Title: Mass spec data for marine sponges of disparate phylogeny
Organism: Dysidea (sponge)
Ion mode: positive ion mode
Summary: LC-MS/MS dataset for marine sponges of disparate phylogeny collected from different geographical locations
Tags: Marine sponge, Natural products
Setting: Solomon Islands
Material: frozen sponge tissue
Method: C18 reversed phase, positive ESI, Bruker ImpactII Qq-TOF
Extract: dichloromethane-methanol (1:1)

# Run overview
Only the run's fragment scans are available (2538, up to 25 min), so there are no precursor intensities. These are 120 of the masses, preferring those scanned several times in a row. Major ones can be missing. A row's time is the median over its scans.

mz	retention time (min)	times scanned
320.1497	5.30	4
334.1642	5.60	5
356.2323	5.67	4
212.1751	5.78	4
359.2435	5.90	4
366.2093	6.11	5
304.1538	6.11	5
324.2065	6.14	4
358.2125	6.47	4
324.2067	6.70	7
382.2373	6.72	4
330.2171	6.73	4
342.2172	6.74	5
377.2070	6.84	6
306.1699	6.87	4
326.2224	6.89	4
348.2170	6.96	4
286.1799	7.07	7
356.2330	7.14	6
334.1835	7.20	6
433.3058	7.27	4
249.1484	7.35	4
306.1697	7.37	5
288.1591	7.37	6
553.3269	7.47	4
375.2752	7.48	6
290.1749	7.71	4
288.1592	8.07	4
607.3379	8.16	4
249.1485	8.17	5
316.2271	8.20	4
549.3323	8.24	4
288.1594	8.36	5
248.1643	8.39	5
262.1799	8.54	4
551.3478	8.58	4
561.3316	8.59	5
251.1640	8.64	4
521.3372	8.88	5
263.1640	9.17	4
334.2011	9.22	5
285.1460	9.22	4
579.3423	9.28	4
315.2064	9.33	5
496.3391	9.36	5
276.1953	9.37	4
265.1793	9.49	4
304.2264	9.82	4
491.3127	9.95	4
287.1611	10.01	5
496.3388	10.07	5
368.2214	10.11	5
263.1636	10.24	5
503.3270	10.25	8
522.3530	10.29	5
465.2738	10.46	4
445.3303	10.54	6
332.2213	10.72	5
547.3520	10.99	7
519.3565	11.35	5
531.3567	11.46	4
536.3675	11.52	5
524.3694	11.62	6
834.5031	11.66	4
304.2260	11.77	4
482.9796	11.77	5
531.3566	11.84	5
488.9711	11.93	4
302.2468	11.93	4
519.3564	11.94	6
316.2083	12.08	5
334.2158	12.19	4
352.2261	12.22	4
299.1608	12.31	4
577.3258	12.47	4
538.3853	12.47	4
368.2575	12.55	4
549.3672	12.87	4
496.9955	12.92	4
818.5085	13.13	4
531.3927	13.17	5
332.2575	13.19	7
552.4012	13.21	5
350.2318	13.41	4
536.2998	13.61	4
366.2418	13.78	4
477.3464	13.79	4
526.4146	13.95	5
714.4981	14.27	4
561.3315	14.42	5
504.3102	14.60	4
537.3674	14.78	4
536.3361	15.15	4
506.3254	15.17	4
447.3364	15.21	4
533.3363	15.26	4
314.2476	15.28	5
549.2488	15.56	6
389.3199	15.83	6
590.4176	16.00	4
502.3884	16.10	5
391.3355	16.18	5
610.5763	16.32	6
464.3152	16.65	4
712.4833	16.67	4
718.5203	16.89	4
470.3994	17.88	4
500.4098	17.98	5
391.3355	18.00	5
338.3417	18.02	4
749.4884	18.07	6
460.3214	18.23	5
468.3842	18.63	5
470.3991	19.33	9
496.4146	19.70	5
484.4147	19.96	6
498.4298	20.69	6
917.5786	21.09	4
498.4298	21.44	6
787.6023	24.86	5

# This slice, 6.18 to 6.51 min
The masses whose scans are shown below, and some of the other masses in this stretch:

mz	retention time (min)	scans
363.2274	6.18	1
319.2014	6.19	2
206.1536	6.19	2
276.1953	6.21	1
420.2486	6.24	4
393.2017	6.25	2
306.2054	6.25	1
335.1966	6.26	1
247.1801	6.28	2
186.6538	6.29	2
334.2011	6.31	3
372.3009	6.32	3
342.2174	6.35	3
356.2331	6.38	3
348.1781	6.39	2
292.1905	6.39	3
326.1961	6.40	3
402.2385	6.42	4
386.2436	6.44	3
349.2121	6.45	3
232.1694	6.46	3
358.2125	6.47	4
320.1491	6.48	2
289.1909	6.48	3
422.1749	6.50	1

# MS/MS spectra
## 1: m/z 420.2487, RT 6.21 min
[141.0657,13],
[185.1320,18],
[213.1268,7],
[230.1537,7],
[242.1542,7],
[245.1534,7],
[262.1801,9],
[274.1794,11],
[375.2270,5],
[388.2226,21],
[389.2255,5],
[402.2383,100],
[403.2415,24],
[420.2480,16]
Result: Likely formula C22H33N3O5 ([M+H]+, ion C22H34N3O5+). (p = 0.94).
Assigned peaks:
- 141.0657 = C6H9N2O2+
- 185.1320 = C14H17+
- 213.1268 = C15H17O+
- 230.1537 = C15H20NO+
- 242.1542 = C16H20NO+
- 245.1534 = C16H21O2+
- 262.1801 = C16H24NO2+
- 274.1794 = C17H24NO2+
- 375.2270 = C21H31N2O4+
- 388.2226 = C21H30N3O4+
- 402.2383 = C22H32N3O4+
- 420.2480 = precursor

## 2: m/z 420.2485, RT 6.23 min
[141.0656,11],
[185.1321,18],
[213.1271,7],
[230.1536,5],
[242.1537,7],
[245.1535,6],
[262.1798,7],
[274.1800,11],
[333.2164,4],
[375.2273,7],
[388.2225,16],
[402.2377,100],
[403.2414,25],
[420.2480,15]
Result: Likely formula C22H33N3O5 ([M+H]+, ion C22H34N3O5+). (p = 0.94).
Assigned peaks:
- 141.0656 = C6H9N2O2+
- 185.1321 = C14H17+
- 213.1271 = C15H17O+
- 230.1536 = C15H20NO+
- 242.1537 = C16H20NO+
- 245.1535 = C16H21O2+
- 262.1798 = C16H24NO2+
- 274.1800 = C17H24NO2+
- 333.2164 = C19H29N2O3+
- 375.2273 = C21H31N2O4+
- 388.2225 = C21H30N3O4+
- 402.2377 = C22H32N3O4+
- 420.2480 = precursor

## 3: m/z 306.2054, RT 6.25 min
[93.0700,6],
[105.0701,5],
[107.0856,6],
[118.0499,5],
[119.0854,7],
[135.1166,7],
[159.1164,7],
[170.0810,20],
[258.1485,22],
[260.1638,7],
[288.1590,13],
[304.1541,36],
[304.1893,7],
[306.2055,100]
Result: Best ion formula, uncertain: C18H28NO3+. (p = 0.60).
Assigned peaks:
- 93.0700 = C7H9+
- 105.0701 = C8H9+
- 107.0856 = C8H11+
- 118.0499 = C4H8NO3+
- 119.0854 = C9H11+
- 159.1164 = C12H15+
- 170.0810 = C8H12NO3+
- 258.1485 = C16H20NO2+
- 260.1638 = C16H22NO2+
- 306.2055 = precursor

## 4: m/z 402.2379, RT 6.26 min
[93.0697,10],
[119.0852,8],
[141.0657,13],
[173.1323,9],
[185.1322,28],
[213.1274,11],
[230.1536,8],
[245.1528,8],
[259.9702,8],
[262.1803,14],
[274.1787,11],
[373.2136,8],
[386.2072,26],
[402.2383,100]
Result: Ion formula C22H32N3O4+; adduct and structure open. This ion alone may not settle the call. (p = 0.97).
Assigned peaks:
- 93.0697 = C7H9+
- 119.0852 = C9H11+
- 141.0657 = C6H9N2O2+
- 173.1323 = C13H17+
- 185.1322 = C14H17+
- 213.1274 = C15H17O+
- 230.1536 = C15H20NO+
- 245.1528 = C16H21O2+
- 262.1803 = C16H24NO2+
- 274.1787 = C17H24NO2+
- 386.2072 = C21H28N3O4+
- 402.2383 = precursor

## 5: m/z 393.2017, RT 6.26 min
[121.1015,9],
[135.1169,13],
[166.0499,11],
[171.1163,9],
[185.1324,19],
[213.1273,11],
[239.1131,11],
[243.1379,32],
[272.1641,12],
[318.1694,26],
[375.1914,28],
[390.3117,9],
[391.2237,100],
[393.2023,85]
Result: Precursor loses H2O to 375.1914, C2H5NO2 to 318.1694. Small ions: 171.1163 C13H15+.

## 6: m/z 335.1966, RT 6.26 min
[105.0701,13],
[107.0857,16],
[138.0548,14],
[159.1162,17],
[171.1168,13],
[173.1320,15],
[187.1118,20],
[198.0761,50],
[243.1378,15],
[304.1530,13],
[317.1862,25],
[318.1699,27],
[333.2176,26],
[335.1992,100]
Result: Best ion formula, uncertain: C18H27N2O4+. (p = 0.65).
Ranked candidates for C18H26N2O4 [M+H]+:
- C=C1CCCC2(C)CC3OC(=O)C(CNC4CONC4=O)C3CC12, p=0.38
- not listed, p=0.62
Assigned peaks:
- 105.0701 = C8H9+
- 107.0857 = C8H11+
- 138.0548 = C7H8NO2+
- 159.1162 = C12H15+
- 171.1168 = C13H15+
- 173.1320 = C13H17+
- 187.1118 = C13H15O+
- 198.0761 = C9H12NO4+
- 243.1378 = C16H19O2+
- 304.1530 = C17H22NO4+
- 317.1862 = C18H25N2O3+
- 318.1699 = C18H24NO4+
- 335.1992 = precursor

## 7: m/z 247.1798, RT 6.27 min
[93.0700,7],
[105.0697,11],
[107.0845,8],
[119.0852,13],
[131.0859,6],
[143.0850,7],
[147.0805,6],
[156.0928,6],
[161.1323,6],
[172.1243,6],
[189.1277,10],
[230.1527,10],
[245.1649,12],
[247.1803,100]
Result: Likely formula C15H22N2O ([M+H]+, ion C15H23N2O+). (p = 0.91).
Ranked candidates for C15H22N2O [M+H]+:
- Sophocarpine, O=C1C=CCC2C3CCCN4CCCC(CN12)C34, p=0.30
- not listed, p=0.70
Assigned peaks:
- 93.0700 = C7H9+
- 105.0697 = C8H9+
- 107.0845 = C8H11+
- 119.0852 = C9H11+
- 131.0859 = C10H11+
- 143.0850 = C11H11+
- 147.0805 = C10H11O+
- 156.0928 = C12H12+•
- 161.1323 = C12H17+
- 172.1243 = C13H16+•
- 189.1277 = C13H17O+
- 230.1527 = C15H20NO+
- 247.1803 = precursor

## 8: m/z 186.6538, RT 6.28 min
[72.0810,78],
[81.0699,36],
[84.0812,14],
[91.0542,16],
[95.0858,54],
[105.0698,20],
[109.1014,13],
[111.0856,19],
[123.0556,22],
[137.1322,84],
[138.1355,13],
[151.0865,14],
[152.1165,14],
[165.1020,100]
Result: Unassigned.

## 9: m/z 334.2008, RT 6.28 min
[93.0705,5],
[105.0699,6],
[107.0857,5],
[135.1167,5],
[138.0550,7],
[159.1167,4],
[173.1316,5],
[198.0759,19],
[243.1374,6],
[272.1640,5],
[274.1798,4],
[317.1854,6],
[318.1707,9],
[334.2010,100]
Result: Likely formula C19H27NO4 ([M+H]+, ion C19H28NO4+). (p = 0.79).
Assigned peaks:
- 93.0705 = C7H9+
- 105.0699 = C8H9+
- 107.0857 = C8H11+
- 138.0550 = C7H8NO2+
- 159.1167 = C12H15+
- 173.1316 = C13H17+
- 198.0759 = C9H12NO4+
- 243.1374 = C16H19O2+
- 272.1640 = C17H22NO2+
- 274.1798 = C17H24NO2+
- 318.1707 = C18H24NO4+
- 334.2010 = precursor

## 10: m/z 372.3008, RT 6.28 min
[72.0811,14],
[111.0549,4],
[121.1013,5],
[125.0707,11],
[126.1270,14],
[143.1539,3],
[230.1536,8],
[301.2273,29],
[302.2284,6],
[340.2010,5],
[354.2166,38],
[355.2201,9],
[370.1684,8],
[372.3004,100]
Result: Small ions: 143.1539 C8H19N2+, 126.1270 C8H16N+, 125.0707 C6H9N2O+, 111.0549 C5H7N2O+, 72.0811 C4H10N+.

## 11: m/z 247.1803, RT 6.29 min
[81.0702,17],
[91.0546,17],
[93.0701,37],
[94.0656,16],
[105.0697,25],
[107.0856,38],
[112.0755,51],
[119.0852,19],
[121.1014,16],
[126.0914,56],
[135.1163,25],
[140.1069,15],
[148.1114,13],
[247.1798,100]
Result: Best ion formula, uncertain: C15H23N2O+. (p = 0.60).
Ranked candidates for C15H22N2O [M+H]+:
- 8-diazo-3,12,12-trimethylspiro[5.6]dodec-3-en-7-one, CC1=CCC2(CC1)C(=O)C(=[N+]=[N-])CCCC2(C)C, p=0.14
- C=C(C)C1CC=C(C)C(C)(CCC(=O)C=[N+]=[N-])C1, p=0.05
- not listed, p=0.81
Assigned peaks:
- 81.0702 = C6H9+
- 91.0546 = C7H7+
- 93.0701 = C7H9+
- 94.0656 = C6H8N+
- 105.0697 = C8H9+
- 107.0856 = C8H11+
- 112.0755 = C6H10NO+
- 119.0852 = C9H11+
- 126.0914 = C7H12NO+
- 140.1069 = C8H14NO+
- 148.1114 = C10H14N+
- 247.1798 = precursor

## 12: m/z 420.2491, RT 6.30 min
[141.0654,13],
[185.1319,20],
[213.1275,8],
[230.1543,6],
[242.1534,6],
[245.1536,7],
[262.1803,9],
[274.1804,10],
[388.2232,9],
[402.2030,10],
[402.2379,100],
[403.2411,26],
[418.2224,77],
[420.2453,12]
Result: Likely formula C22H33N3O5 ([M+H]+, ion C22H34N3O5+). (p = 0.93).
Assigned peaks:
- 141.0654 = C6H9N2O2+
- 185.1319 = C14H17+
- 213.1275 = C15H17O+
- 230.1543 = C15H20NO+
- 242.1534 = C16H20NO+
- 245.1536 = C16H21O2+
- 262.1803 = C16H24NO2+
- 274.1804 = C17H24NO2+
- 388.2232 = C21H30N3O4+
- 402.2379 = C22H32N3O4+
- 420.2453 = precursor

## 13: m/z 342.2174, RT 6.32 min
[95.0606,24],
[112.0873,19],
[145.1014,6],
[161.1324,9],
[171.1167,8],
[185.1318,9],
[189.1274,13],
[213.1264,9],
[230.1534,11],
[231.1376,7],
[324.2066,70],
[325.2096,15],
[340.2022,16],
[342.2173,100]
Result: Likely formula C20H27N3O2 ([M+H]+, ion C20H28N3O2+). (p = 0.82).
Assigned peaks:
- 95.0606 = C5H7N2+
- 112.0873 = C5H10N3+
- 145.1014 = C11H13+
- 161.1324 = C12H17+
- 171.1167 = C13H15+
- 185.1318 = C14H17+
- 189.1274 = C13H17O+
- 213.1264 = C15H17O+
- 230.1534 = C15H20NO+
- 231.1376 = C15H19O2+
- 324.2066 = C20H26N3O+
- 342.2173 = precursor

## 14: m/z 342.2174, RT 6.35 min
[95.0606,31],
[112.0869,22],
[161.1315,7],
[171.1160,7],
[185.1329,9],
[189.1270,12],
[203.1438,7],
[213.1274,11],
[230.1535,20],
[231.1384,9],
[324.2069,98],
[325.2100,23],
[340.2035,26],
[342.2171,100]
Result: Likely formula C20H27N3O2 ([M+H]+, ion C20H28N3O2+). (p = 0.81).
Assigned peaks:
- 95.0606 = C5H7N2+
- 112.0869 = C5H10N3+
- 161.1315 = C12H17+
- 171.1160 = C13H15+
- 185.1329 = C14H17+
- 189.1270 = C13H17O+
- 213.1274 = C15H17O+
- 230.1535 = C15H20NO+
- 231.1384 = C15H19O2+
- 324.2069 = C20H26N3O+
- 342.2171 = precursor

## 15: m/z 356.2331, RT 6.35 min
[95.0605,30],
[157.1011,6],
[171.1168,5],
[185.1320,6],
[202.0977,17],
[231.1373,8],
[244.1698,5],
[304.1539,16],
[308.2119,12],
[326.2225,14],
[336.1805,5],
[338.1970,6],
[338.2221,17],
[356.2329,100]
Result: Formula only (level 4): ion C21H30N3O2+; adduct uncertain.
Assigned peaks:
- 95.0605 = C5H7N2+
- 157.1011 = C12H13+
- 171.1168 = C13H15+
- 185.1320 = C14H17+
- 202.0977 = C11H12N3O+
- 231.1373 = C15H19O2+
- 244.1698 = C16H22NO+
- 308.2119 = C20H26N3+
- 326.2225 = C20H28N3O+
- 338.1970 = C21H26N2O2+•
- 338.2221 = C21H28N3O+
- 356.2329 = precursor

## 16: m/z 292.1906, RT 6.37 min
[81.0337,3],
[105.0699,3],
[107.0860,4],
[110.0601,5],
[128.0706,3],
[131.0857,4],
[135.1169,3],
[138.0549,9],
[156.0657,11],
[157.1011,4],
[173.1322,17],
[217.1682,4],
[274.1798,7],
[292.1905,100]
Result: Likely formula C17H25NO3 ([M+H]+, ion C17H26NO3+). (p = 0.78).
Assigned peaks:
- 81.0337 = C5H5O+
- 105.0699 = C8H9+
- 107.0860 = C8H11+
- 110.0601 = C6H8NO+
- 128.0706 = C6H10NO2+
- 131.0857 = C10H11+
- 138.0549 = C7H8NO2+
- 156.0657 = C7H10NO3+
- 157.1011 = C12H13+
- 173.1322 = C13H17+
- 274.1798 = C17H24NO2+
- 292.1905 = precursor

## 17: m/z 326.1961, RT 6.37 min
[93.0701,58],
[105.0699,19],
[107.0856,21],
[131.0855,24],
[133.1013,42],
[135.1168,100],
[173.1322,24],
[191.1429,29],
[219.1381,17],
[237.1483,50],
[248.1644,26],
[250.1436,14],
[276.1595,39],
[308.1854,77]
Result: Ion formula C17H28NO5+; adduct and structure open. (p = 0.99).
Assigned peaks:
- 93.0701 = C7H9+
- 105.0699 = C8H9+
- 107.0856 = C8H11+
- 131.0855 = C10H11+
- 133.1013 = C10H13+
- 173.1322 = C13H17+
- 191.1429 = C13H19O+
- 219.1381 = C14H19O2+
- 237.1483 = C14H21O3+
- 248.1644 = C15H22NO2+
- 250.1436 = C14H20NO3+
- 276.1595 = C16H22NO3+
- 308.1854 = C17H26NO4+

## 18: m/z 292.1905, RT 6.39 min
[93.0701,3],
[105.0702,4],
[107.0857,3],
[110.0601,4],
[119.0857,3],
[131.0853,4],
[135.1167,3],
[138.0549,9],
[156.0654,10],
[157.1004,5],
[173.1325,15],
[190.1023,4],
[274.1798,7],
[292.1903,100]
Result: Likely formula C17H25NO3 ([M+H]+, ion C17H26NO3+). (p = 0.78).
Assigned peaks:
- 93.0701 = C7H9+
- 105.0702 = C8H9+
- 107.0857 = C8H11+
- 110.0601 = C6H8NO+
- 119.0857 = C9H11+
- 131.0853 = C10H11+
- 138.0549 = C7H8NO2+
- 156.0654 = C7H10NO3+
- 157.1004 = C12H13+
- 173.1325 = C13H17+
- 274.1798 = C17H24NO2+
- 292.1903 = precursor

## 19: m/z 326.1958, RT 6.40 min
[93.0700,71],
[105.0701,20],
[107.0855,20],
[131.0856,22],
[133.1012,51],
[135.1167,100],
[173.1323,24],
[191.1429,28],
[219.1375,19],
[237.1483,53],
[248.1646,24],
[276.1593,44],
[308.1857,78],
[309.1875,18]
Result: Ion formula C17H28NO5+; adduct and structure open. (p = 0.99).
Assigned peaks:
- 93.0700 = C7H9+
- 105.0701 = C8H9+
- 107.0855 = C8H11+
- 131.0856 = C10H11+
- 133.1012 = C10H13+
- 173.1323 = C13H17+
- 191.1429 = C13H19O+
- 219.1375 = C14H19O2+
- 237.1483 = C14H21O3+
- 248.1646 = C15H22NO2+
- 276.1593 = C16H22NO3+
- 308.1857 = C17H26NO4+

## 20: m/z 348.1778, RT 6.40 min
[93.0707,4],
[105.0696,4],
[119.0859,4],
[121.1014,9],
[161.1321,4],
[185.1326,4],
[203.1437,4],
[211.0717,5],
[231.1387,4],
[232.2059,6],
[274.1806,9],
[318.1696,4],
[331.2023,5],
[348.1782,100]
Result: Likely formula C17H27NO5 ([M+Na]+, ion C17H27NNaO5+). This ion alone may not settle the call. (p = 0.88).
Assigned peaks:
- 93.0707 = C7H9+
- 105.0696 = C8H9+
- 119.0859 = C9H11+
- 161.1321 = C12H17+
- 185.1326 = C14H17+
- 203.1437 = C14H19O+
- 231.1387 = C15H19O2+
- 274.1806 = C17H24NO2+
- 348.1782 = precursor

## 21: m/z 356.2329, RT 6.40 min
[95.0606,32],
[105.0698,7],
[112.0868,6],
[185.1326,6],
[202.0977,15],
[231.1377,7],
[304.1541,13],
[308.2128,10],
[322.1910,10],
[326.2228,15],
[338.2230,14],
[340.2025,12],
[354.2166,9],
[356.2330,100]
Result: The ion is best explained as C21H30N3O2+.
Assigned peaks:
- 95.0606 = C5H7N2+
- 105.0698 = C8H9+
- 112.0868 = C5H10N3+
- 185.1326 = C14H17+
- 202.0977 = C11H12N3O+
- 231.1377 = C15H19O2+
- 308.2128 = C20H26N3+
- 322.1910 = C20H24N3O+
- 326.2228 = C20H28N3O+
- 338.2230 = C21H28N3O+
- 340.2025 = C20H26N3O2+
- 356.2330 = precursor

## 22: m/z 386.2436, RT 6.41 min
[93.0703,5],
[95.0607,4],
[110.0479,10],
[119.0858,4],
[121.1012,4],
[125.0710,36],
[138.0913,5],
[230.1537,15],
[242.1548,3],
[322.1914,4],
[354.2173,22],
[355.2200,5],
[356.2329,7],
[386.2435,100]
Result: Candidate ion formulas, none certain: C22H32N3O3+ 0.45. Precursor loses CH2O to 356.2329, CH4O to 354.2173. Small ions: 138.0913 C8H12NO+, 125.0710 C6H9N2O+, 119.0858 C9H11+, 95.0607 C5H7N2+, 93.0703 C7H9+.

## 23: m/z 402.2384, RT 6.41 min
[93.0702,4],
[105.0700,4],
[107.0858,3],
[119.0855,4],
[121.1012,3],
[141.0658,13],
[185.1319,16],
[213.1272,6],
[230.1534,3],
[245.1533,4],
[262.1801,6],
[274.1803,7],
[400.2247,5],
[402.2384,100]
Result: Candidate ion formulas, none certain: C22H32N3O4+ 0.20. Small ions: 141.0658 C6H9N2O2+, 119.0855 C9H11+, 107.0858 C8H11+, 105.0700 C8H9+, 93.0702 C7H9+.

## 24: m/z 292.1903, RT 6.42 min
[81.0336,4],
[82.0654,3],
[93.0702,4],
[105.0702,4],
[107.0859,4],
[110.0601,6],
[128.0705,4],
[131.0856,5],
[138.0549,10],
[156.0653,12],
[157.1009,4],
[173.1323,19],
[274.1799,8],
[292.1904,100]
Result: Likely formula C17H25NO3 ([M+H]+, ion C17H26NO3+). (p = 0.78).
Assigned peaks:
- 81.0336 = C5H5O+
- 82.0654 = C5H8N+
- 93.0702 = C7H9+
- 105.0702 = C8H9+
- 107.0859 = C8H11+
- 110.0601 = C6H8NO+
- 128.0705 = C6H10NO2+
- 131.0856 = C10H11+
- 138.0549 = C7H8NO2+
- 156.0653 = C7H10NO3+
- 157.1009 = C12H13+
- 173.1323 = C13H17+
- 274.1799 = C17H24NO2+
- 292.1904 = precursor

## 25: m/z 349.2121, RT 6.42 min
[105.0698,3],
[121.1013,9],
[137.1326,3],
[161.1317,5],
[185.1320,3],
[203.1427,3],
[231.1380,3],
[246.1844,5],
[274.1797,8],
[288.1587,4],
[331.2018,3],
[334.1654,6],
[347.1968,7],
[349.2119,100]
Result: Candidate ion formulas, none certain: C19H29N2O4+ 0.89. Top candidate: [M+H]+ of C19H28N2O4. If C19H29N2O4+: fragments: 331.2018 C19H27N2O3+, 288.1587 C17H22NO3+, 274.1797 C17H24NO2+, 246.1844 C16H24NO+, 231.1380 C15H19O2+, 203.1427 C14H19O+, 185.1320 C14H17+, 161.1317 C12H17+, 137.1326 C10H17+, 105.0698 C8H9+. Precursor loses H2O to 331.2018, C2H5NO2 to 274.1797.

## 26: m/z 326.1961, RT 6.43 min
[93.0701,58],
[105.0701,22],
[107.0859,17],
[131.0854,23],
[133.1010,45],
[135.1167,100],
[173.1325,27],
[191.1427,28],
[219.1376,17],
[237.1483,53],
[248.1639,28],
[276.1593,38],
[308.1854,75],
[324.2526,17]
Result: Comes out with scan 20, and together they fit one molecule, C17H27NO5, as [M+Na]+ there and [M+H]+ here. That would make the ion C17H28NO5+.
Assigned peaks:
- 93.0701 = C7H9+
- 105.0701 = C8H9+
- 107.0859 = C8H11+
- 131.0854 = C10H11+
- 133.1010 = C10H13+
- 173.1325 = C13H17+
- 191.1427 = C13H19O+
- 219.1376 = C14H19O2+
- 237.1483 = C14H21O3+
- 248.1639 = C15H22NO2+
- 276.1593 = C16H22NO3+
- 308.1854 = C17H26NO4+

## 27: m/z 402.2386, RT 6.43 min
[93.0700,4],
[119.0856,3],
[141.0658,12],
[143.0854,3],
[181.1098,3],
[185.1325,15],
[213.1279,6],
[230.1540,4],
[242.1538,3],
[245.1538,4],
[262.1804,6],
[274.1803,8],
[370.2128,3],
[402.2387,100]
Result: Candidate ion formulas, none certain: C22H32N3O4+ 0.24. Precursor loses CH4O to 370.2128. Small ions: 143.0854 C11H11+, 141.0658 C6H9N2O2+, 119.0856 C9H11+, 93.0700 C7H9+.

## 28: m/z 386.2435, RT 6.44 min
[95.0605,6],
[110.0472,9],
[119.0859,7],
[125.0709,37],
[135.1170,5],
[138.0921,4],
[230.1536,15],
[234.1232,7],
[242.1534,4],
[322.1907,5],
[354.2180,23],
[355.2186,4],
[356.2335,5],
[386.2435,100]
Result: Candidate ion formulas, none certain: C22H32N3O3+ 0.45. Precursor loses CH2O to 356.2335, CH4O to 354.2180. Small ions: 125.0709 C6H9N2O+, 119.0859 C9H11+, 95.0605 C5H7N2+.

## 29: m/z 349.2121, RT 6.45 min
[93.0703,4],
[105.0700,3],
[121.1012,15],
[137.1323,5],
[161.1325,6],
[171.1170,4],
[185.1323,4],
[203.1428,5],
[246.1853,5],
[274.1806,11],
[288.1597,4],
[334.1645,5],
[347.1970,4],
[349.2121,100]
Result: C19H29N2O4+ fits the precursor's mass; [M+H]+ of C19H28N2O4. Structure not assigned.
Assigned peaks:
- 93.0703 = C7H9+
- 105.0700 = C8H9+
- 137.1323 = C10H17+
- 161.1325 = C12H17+
- 171.1170 = C13H15+
- 185.1323 = C14H17+
- 203.1428 = C14H19O+
- 246.1853 = C16H24NO+
- 274.1806 = C17H24NO2+
- 288.1597 = C17H22NO3+
- 349.2121 = precursor

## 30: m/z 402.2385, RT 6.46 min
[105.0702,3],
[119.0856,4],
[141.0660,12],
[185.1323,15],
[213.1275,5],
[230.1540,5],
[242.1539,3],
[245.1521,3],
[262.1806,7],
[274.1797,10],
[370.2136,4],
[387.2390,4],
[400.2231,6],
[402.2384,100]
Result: Candidate ion formulas, none certain: C22H32N3O4+ 0.41. Precursor loses CH4O to 370.2136. Small ions: 119.0856 C9H11+, 105.0702 C8H9+.

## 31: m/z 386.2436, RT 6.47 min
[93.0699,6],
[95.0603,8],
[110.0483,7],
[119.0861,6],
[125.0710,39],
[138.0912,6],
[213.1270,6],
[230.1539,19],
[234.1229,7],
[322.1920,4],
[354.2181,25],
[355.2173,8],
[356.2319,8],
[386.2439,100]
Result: Candidate ion formulas, none certain: C22H32N3O3+ 0.29. Precursor loses CH2O to 356.2319, CH4O to 354.2181. Small ions: 138.0912 C8H12NO+, 125.0710 C6H9N2O+, 119.0861 C9H11+, 95.0603 C5H7N2+, 93.0699 C7H9+.

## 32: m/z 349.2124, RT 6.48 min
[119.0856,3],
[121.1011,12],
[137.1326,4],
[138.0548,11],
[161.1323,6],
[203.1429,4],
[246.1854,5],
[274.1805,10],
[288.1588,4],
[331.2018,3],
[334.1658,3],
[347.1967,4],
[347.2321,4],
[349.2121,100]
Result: Candidate ion formulas, none certain: C19H29N2O4+ 0.83. Top candidate: [M+H]+ of C19H28N2O4. If C19H29N2O4+: fragment formulas: 331.2018 C19H27N2O3+, 288.1588 C17H22NO3+, 274.1805 C17H24NO2+, 246.1854 C16H24NO+, 203.1429 C14H19O+, 161.1323 C12H17+, 138.0548 C7H8NO2+, 137.1326 C10H17+, 119.0856 C9H11+. Precursor loses H2O to 331.2018, C2H5NO2 to 274.1805.

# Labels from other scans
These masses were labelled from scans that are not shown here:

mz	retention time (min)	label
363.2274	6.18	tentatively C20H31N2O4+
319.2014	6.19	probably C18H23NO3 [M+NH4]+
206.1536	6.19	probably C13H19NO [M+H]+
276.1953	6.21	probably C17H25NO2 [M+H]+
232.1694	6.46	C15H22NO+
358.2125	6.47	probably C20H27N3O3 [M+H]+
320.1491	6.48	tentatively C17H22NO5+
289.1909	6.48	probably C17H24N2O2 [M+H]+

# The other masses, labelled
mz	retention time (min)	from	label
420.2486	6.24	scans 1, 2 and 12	probably C22H33N3O5 [M+H]+
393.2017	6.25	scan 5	not assigned
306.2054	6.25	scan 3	tentatively C18H28NO3+
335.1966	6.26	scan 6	tentatively C18H27N2O4+
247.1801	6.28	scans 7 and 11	probably C15H22N2O [M+H]+
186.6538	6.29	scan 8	not assigned
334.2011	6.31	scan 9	probably C19H27NO4 [M+H]+
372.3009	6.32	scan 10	not assigned
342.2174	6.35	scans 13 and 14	probably C20H27N3O2 [M+H]+
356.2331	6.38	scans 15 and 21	C21H30N3O2+
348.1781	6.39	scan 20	probably C17H27NO5 [M+Na]+
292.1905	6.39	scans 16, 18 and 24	probably C17H25NO3 [M+H]+
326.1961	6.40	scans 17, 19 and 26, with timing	probably [M+H]+ of the molecule that gives 348.1781 (C17H27NO5)
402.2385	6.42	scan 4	probably C22H32N3O4+
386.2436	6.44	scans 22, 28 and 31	not assigned
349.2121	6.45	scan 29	probably C19H28N2O4 [M+H]+
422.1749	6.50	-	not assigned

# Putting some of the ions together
- At 6.39 min, 2 masses probably come from one molecule, C17H27NO5: 348.1781 [M+Na]+ and 326.1961 [M+H]+.